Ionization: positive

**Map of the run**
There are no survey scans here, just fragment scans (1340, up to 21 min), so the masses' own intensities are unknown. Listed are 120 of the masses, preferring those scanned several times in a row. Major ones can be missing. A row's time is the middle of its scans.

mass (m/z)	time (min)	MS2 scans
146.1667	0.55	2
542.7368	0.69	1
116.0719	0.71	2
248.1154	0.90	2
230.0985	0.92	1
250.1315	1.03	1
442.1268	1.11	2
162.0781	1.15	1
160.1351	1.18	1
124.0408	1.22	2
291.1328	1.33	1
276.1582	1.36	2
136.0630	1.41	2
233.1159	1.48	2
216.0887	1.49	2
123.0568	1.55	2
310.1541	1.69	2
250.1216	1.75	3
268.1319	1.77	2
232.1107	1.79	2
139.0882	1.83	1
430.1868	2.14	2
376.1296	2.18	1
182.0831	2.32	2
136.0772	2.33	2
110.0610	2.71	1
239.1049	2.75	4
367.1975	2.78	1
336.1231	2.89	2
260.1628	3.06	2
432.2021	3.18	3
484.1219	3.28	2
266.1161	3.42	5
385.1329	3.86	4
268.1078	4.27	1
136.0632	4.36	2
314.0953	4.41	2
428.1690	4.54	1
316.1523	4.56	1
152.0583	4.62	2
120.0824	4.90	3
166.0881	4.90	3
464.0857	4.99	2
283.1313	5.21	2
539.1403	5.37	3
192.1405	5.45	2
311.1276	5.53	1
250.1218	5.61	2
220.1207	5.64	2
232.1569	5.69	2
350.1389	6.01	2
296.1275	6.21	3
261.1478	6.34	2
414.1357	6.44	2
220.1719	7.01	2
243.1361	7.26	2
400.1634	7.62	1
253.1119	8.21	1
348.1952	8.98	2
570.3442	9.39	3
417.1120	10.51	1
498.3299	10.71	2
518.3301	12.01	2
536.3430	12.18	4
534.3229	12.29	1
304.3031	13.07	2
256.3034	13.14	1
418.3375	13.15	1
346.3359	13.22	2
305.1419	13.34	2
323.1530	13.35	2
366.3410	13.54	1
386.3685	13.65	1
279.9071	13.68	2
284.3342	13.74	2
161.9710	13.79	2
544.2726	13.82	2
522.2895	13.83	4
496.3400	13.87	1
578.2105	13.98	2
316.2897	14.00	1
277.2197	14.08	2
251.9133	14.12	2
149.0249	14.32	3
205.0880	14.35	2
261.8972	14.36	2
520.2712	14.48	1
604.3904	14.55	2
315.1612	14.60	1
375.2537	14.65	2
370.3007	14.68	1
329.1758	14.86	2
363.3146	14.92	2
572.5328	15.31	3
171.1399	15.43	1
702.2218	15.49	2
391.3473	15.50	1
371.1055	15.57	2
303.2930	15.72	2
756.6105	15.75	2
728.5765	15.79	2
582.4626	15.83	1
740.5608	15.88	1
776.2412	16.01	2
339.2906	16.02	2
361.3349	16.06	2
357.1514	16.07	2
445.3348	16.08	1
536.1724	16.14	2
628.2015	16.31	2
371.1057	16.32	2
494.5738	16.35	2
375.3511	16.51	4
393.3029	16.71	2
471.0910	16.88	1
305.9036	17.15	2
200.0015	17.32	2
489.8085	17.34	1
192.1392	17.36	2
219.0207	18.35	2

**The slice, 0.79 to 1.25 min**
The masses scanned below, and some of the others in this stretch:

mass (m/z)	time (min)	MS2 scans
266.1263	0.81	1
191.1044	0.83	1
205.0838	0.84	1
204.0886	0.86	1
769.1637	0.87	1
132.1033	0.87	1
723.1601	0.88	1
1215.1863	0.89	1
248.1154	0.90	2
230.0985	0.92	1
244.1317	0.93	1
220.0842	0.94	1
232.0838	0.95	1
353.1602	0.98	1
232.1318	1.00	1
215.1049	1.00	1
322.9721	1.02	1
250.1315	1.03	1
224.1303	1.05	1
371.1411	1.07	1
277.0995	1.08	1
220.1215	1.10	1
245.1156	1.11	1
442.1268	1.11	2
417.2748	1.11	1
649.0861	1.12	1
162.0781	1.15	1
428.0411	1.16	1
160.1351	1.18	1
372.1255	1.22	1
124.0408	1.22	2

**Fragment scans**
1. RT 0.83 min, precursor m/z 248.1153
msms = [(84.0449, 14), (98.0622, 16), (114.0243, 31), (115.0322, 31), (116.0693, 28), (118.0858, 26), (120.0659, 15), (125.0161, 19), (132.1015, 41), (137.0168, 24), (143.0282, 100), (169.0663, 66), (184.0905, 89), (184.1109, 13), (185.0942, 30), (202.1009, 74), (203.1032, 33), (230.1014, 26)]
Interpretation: Composition C10H18NO6+; not identified further. This ion alone may not settle the call. Some main peaks are unassigned, so the spectrum may be mixed.

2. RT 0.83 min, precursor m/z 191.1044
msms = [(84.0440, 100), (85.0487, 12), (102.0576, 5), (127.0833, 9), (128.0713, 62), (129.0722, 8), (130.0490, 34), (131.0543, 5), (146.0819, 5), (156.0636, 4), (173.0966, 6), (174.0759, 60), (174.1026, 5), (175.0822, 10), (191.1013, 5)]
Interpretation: Ion C7H15N2O4+, likely [M+H]+ of C7H14N2O4; structure open. Estimated probability 0.96. Likely class: Carboxylic acids and derivatives.
Peaks: 191.1013 C7H15N2O4+ precursor | 174.0759 C7H12NO4+ (loss of NH3) | 146.0819 C6H12NO3+ (loss of CH3NO) | 130.0490 C5H8NO3+ (loss of C2H7NO) | 128.0713 C6H10NO2+ (loss of CH5NO2) | 84.0440 C4H6NO+
Ranked candidates for C7H14N2O4 [M+H]+: n5-(2-hydroxyethyl)-l-glutamine, NC(CCC(=O)NCCO)C(=O)O (41%) | none of these (59%)

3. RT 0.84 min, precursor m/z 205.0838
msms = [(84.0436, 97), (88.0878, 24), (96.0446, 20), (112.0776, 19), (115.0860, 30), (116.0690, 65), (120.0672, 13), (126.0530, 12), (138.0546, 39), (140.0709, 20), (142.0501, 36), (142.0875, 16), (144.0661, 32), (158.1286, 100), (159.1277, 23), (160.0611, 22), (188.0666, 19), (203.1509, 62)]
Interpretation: Neutral losses: CH3NO to 160.0611. Low-mass fragments fit 115.0860 C5H11N2O+, 88.0878 C3H10N3+. Formula: undetermined. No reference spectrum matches.

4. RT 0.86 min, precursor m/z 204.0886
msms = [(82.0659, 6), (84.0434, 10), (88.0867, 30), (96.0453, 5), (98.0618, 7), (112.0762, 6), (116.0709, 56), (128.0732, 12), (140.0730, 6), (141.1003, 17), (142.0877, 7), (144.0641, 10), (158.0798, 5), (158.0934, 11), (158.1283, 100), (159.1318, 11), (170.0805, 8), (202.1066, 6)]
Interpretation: Tentative composition C8H14NO5+.

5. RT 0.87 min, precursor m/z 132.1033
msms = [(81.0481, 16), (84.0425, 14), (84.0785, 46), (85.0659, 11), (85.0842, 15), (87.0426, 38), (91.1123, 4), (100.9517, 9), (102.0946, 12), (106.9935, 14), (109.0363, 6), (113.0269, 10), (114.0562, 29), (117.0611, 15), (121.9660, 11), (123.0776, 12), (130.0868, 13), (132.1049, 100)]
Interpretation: Formula: undetermined. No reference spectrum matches.

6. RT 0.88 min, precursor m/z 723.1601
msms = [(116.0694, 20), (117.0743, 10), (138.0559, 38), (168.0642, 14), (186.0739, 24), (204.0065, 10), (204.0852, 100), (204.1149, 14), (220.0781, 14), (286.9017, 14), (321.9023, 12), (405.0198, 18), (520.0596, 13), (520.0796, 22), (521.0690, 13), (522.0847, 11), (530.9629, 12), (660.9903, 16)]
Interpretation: Neutral losses: C8H13NO5 to 520.0796. Low-mass fragments fit 116.0694 C5H10NO2+. Formula: undetermined. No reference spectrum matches.

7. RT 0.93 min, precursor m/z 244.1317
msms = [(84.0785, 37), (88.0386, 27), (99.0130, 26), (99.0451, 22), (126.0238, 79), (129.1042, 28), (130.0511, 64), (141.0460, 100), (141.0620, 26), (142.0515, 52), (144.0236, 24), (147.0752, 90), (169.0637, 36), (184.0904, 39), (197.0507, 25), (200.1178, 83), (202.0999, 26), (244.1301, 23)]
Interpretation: Low-mass fragments fit 129.1042 C6H13N2O+, 88.0386 C3H6NO2+. Formula: undetermined. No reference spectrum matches.

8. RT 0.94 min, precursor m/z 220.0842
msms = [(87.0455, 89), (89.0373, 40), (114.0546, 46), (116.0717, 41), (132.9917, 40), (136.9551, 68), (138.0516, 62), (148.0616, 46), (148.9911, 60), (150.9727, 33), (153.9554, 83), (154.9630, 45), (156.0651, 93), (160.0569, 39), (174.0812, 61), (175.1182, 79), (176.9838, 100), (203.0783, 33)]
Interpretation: Tentative composition C8H14NO6+. Some main peaks are unassigned, so the spectrum may be mixed.

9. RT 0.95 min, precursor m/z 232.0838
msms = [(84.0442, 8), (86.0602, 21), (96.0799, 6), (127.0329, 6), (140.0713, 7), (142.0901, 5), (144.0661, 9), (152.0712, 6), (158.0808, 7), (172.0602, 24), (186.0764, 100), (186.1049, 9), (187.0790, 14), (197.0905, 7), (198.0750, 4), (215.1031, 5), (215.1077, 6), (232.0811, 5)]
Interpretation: Ion C9H14NO6+, likely [M+H]+ of C9H13NO6; structure open. Estimated probability 0.83. Likely class: Carboxylic acids and derivatives.
Peaks: 232.0811 C9H14NO6+ precursor | 186.0764 C8H12NO4+ (loss of CH2O2) | 172.0602 C7H10NO4+ (loss of C2H4O2) | 158.0808 C7H12NO3+ (loss of C2H2O3) | 152.0712 C8H10NO2+ (loss of CH4O4) | 144.0661 C6H10NO3+ (loss of C3H4O3) | 140.0713 C7H10NO2+ (loss of C2H4O4) | 96.0799 C6H10N+ | 86.0602 C4H8NO+ | 84.0442 C4H6NO+
Ranked candidates for C9H13NO6 [M+H]+: O=C(O)CC(C(=O)O)N1CCCC1C(=O)O (15%) | none of these (85%)

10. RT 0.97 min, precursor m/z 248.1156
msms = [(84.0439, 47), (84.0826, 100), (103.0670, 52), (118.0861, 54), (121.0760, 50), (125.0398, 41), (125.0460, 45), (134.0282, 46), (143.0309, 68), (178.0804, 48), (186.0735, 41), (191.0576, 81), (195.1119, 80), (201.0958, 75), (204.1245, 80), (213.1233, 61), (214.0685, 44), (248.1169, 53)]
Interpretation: Neutral losses: CO2 to 204.1245. Low-mass fragments fit 118.0861 C5H12NO2+, 84.0826 C5H10N+. Formula: undetermined. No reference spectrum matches.

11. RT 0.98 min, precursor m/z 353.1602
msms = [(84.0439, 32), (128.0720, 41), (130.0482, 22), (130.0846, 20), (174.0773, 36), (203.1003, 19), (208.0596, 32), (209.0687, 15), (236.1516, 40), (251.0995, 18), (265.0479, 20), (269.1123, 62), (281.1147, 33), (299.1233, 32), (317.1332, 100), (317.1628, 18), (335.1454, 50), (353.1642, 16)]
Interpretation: Neutral losses: H2O to 335.1454, 3 H2O to 299.1233. Formula: undetermined. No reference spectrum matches.

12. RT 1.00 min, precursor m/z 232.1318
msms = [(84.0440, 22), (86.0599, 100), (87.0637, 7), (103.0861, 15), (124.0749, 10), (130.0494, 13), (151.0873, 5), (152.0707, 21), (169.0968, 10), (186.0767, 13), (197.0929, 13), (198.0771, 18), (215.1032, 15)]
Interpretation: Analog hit: gamma-Glutamylglutamine | NC(=O)CCC(NC(=O)CCC(N)C(=O)O)C(=O)O | [M+H]+ | delta -43.9898 | -CO2. So [M+H]+ of C9H17N3O4. The scaffold is a hypothesis.
Peaks: 215.1032 C9H15N2O4+ (loss of NH3) | 197.0929 C9H13N2O3+ (loss of H2O + NH3) | 169.0968 C8H13N2O2+ (loss of CH5NO2) | 152.0707 C8H10NO2+ | 151.0873 C8H11N2O+ | 130.0494 C5H8NO3+ | 124.0749 C7H10NO+ | 103.0861 C4H11N2O+ | 86.0599 C4H8NO+ | 84.0440 C4H6NO+

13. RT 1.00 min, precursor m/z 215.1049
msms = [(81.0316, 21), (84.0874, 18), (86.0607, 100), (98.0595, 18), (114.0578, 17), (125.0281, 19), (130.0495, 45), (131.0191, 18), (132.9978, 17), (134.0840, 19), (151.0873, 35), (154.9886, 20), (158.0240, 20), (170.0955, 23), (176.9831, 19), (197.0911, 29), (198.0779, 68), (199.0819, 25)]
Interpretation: Appears at about the same time as scan 12, and the two masses fit one molecule, C9H17N3O4, as [M+H]+ there and [M+H-NH3]+ here. That would make the ion C9H15N2O4+.

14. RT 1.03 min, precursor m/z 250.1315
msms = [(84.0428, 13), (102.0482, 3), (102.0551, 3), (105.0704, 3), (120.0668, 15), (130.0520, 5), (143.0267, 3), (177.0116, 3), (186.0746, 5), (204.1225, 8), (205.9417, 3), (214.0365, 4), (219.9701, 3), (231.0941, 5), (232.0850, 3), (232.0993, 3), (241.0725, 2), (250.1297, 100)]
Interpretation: Neutral losses: CH2O2 to 204.1225. Formula candidates: C10H20NO6+ 0.60. If right, neutral C10H19NO6, [M+H]+. Under C10H20NO6+: peaks explained: 204.1225 C9H18NO4+, 186.0746 C8H12NO4+, 120.0668 C4H10NO3+, 105.0704 C8H9+, 102.0551 C4H8NO2+, 84.0428 C4H6NO+. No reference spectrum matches.

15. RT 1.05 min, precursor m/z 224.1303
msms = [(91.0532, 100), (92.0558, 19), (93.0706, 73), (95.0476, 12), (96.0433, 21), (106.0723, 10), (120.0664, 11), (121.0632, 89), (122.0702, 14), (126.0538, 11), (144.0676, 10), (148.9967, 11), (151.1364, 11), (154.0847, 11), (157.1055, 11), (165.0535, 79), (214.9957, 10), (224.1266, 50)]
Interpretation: Composition C12H18NO3+; not identified further. Estimated probability 0.98.
Peaks: 224.1266 C12H18NO3+ precursor | 165.0535 C9H9O3+ (loss of C3H9N) | 154.0847 C8H12NO2+ (loss of C4H6O) | 126.0538 C6H8NO2+ (loss of C6H10O) | 121.0632 C8H9O+ | 120.0664 C4H10NO3+ | 96.0433 C5H6NO+ | 95.0476 C6H7O+ | 93.0706 C7H9+ | 91.0532 C7H7+

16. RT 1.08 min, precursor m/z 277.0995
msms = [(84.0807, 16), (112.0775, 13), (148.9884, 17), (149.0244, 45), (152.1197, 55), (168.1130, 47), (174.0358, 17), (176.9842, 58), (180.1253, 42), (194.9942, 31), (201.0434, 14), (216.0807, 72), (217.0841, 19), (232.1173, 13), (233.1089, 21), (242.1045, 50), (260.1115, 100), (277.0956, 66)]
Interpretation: Neutral losses: CO2 to 233.1089. Low-mass fragments fit 112.0775 C6H10NO+, 84.0807 C5H10N+. Formula: undetermined. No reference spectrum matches.

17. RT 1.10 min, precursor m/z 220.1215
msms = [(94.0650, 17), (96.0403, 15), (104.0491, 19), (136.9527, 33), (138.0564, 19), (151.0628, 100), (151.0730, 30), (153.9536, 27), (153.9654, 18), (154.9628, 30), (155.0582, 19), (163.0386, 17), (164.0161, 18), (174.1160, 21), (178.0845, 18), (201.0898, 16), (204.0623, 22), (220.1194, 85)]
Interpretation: Neutral losses: CH2O2 to 174.1160. Formula: undetermined. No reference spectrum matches.

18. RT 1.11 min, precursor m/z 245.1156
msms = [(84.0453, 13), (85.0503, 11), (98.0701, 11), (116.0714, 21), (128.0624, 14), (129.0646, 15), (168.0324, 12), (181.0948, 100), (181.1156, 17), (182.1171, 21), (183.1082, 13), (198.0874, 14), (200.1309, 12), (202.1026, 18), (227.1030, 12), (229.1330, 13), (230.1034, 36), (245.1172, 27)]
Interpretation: Neutral losses: H2O to 227.1030, C5H7NO3 to 116.0714. Formula candidates: C10H17N2O5+ 0.69. If right, neutral C10H16N2O5, [M+H]+. Under C10H17N2O5+: fragment formulas: 227.1030 C10H15N2O4+, 129.0646 C5H9N2O2+, 116.0714 C5H10NO2+, 84.0453 C4H6NO+. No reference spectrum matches.

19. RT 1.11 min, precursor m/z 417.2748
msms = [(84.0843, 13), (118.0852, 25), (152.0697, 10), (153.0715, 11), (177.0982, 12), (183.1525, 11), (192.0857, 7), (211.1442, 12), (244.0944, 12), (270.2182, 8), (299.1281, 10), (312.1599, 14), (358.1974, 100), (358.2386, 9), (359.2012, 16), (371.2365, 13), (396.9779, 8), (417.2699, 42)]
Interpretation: Neutral losses: C3H9N to 358.1974. Low-mass fragments fit 118.0852 C5H12NO2+. Formula: undetermined. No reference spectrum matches.

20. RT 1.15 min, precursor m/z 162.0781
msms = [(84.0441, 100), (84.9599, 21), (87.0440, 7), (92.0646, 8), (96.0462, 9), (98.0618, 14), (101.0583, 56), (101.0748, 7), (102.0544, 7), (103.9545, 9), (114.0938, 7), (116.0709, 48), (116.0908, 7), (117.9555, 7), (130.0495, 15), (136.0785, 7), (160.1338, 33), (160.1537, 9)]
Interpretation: Ion C6H12NO4+, likely [M+H]+ of C6H11NO4; structure open. Estimated probability 0.90. Likely class: Carboxylic acids and derivatives.
Peaks: 130.0495 C5H8NO3+ (loss of CH4O) | 116.0709 C5H10NO2+ (loss of CH2O2) | 102.0544 C4H8NO2+ (loss of C2H4O2) | 101.0583 C5H9O2+ (loss of CH3NO2) | 98.0618 C5H8NO+ (loss of CH2O2 + H2O) | 96.0462 C5H6NO+ | 87.0440 C4H7O2+ (loss of C2H5NO2) | 84.0441 C4H6NO+ (loss of C2H6O3)
Ranked candidates for C6H11NO4 [M+H]+: Glutamic acid gamma methyl ester, COC(=O)CCC(N)C(=O)O (25%) | none of these (75%)

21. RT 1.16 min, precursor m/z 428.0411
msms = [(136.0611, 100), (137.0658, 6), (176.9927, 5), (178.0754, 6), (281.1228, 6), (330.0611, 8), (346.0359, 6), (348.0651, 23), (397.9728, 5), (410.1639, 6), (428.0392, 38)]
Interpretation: Adenosine 3',5'-diphosphate, Nc1ncnc2c1ncn2C1OC(COP(=O)(O)O)C(OP(=O)(O)O)C1O or a close isomer (C10H15N5O10P2, [M+H]+). Estimated probability 0.93. Likely class: Purine nucleotides.
Peaks: 428.0392 C10H16N5O10P2+ precursor | 330.0611 C10H13N5O6P+ (loss of H3PO4)

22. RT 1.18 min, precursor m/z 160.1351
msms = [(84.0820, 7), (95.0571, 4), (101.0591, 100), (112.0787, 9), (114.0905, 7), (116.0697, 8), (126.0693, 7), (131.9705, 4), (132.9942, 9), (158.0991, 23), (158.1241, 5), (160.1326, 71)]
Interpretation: Tentative composition C8H18NO2+. Estimated probability 0.87.
Peaks: 160.1326 C8H18NO2+ precursor | 116.0697 C5H10NO2+ (loss of C3H8) | 114.0905 C6H12NO+ (loss of C2H6O) | 101.0591 C5H9O2+ (loss of C3H9N) | 84.0820 C5H10N+ (loss of C3H8O2)

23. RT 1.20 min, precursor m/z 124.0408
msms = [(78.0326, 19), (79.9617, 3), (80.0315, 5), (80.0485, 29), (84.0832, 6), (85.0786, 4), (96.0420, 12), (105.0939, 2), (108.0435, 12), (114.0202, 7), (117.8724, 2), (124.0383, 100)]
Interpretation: Tentatively nicotinic acid, O=C(O)c1cccnc1 (C6H5NO2, [M+H]+).

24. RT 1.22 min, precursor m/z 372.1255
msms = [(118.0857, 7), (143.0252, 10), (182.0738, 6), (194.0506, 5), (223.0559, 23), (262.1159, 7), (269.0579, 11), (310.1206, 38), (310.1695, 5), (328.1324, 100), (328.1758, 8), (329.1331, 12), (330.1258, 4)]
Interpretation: Neutral losses: CO2 to 328.1324. Low-mass fragments fit 118.0857 C5H12NO2+. Formula: undetermined. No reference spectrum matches.

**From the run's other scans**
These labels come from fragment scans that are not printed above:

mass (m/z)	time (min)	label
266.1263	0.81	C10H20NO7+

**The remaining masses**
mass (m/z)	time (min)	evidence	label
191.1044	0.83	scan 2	probably C7H14N2O4 [M+H]+
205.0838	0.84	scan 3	not assigned
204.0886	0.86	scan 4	tentatively C8H14NO5+
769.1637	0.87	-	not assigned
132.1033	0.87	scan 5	not assigned
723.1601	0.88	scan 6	not assigned
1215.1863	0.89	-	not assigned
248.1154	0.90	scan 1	probably C10H18NO6+ (the spectrum may be mixed)
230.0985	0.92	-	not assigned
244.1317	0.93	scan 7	not assigned
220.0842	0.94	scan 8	tentatively C8H14NO6+ (the spectrum may be mixed)
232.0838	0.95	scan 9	probably C9H13NO6 [M+H]+
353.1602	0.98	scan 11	not assigned
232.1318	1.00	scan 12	probably C9H17N3O4 [M+H]+
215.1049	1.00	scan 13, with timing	probably [M+H-NH3]+ of the molecule that gives 232.1318 (C9H17N3O4)
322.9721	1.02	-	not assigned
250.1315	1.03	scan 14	not assigned
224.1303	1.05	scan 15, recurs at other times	C12H18NO3+ (perhaps background, or a peak's tail)
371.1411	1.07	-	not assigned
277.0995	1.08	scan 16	not assigned
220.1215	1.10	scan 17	not assigned
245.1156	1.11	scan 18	not assigned
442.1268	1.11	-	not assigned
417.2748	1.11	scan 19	not assigned
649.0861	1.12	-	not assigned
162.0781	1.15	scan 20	probably C6H11NO4 [M+H]+
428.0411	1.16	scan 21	Adenosine 3',5'-diphosphate or an isomer, C10H15N5O10P2 [M+H]+
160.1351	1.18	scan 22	tentatively C8H18NO2+
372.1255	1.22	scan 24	not assigned
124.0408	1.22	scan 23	tentatively nicotinic acid, C6H5NO2 [M+H]+

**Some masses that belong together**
- At 1.00 min, 2 masses probably come from one molecule, C9H17N3O4: 232.1318 [M+H]+ and 215.1049 [M+H-NH3]+.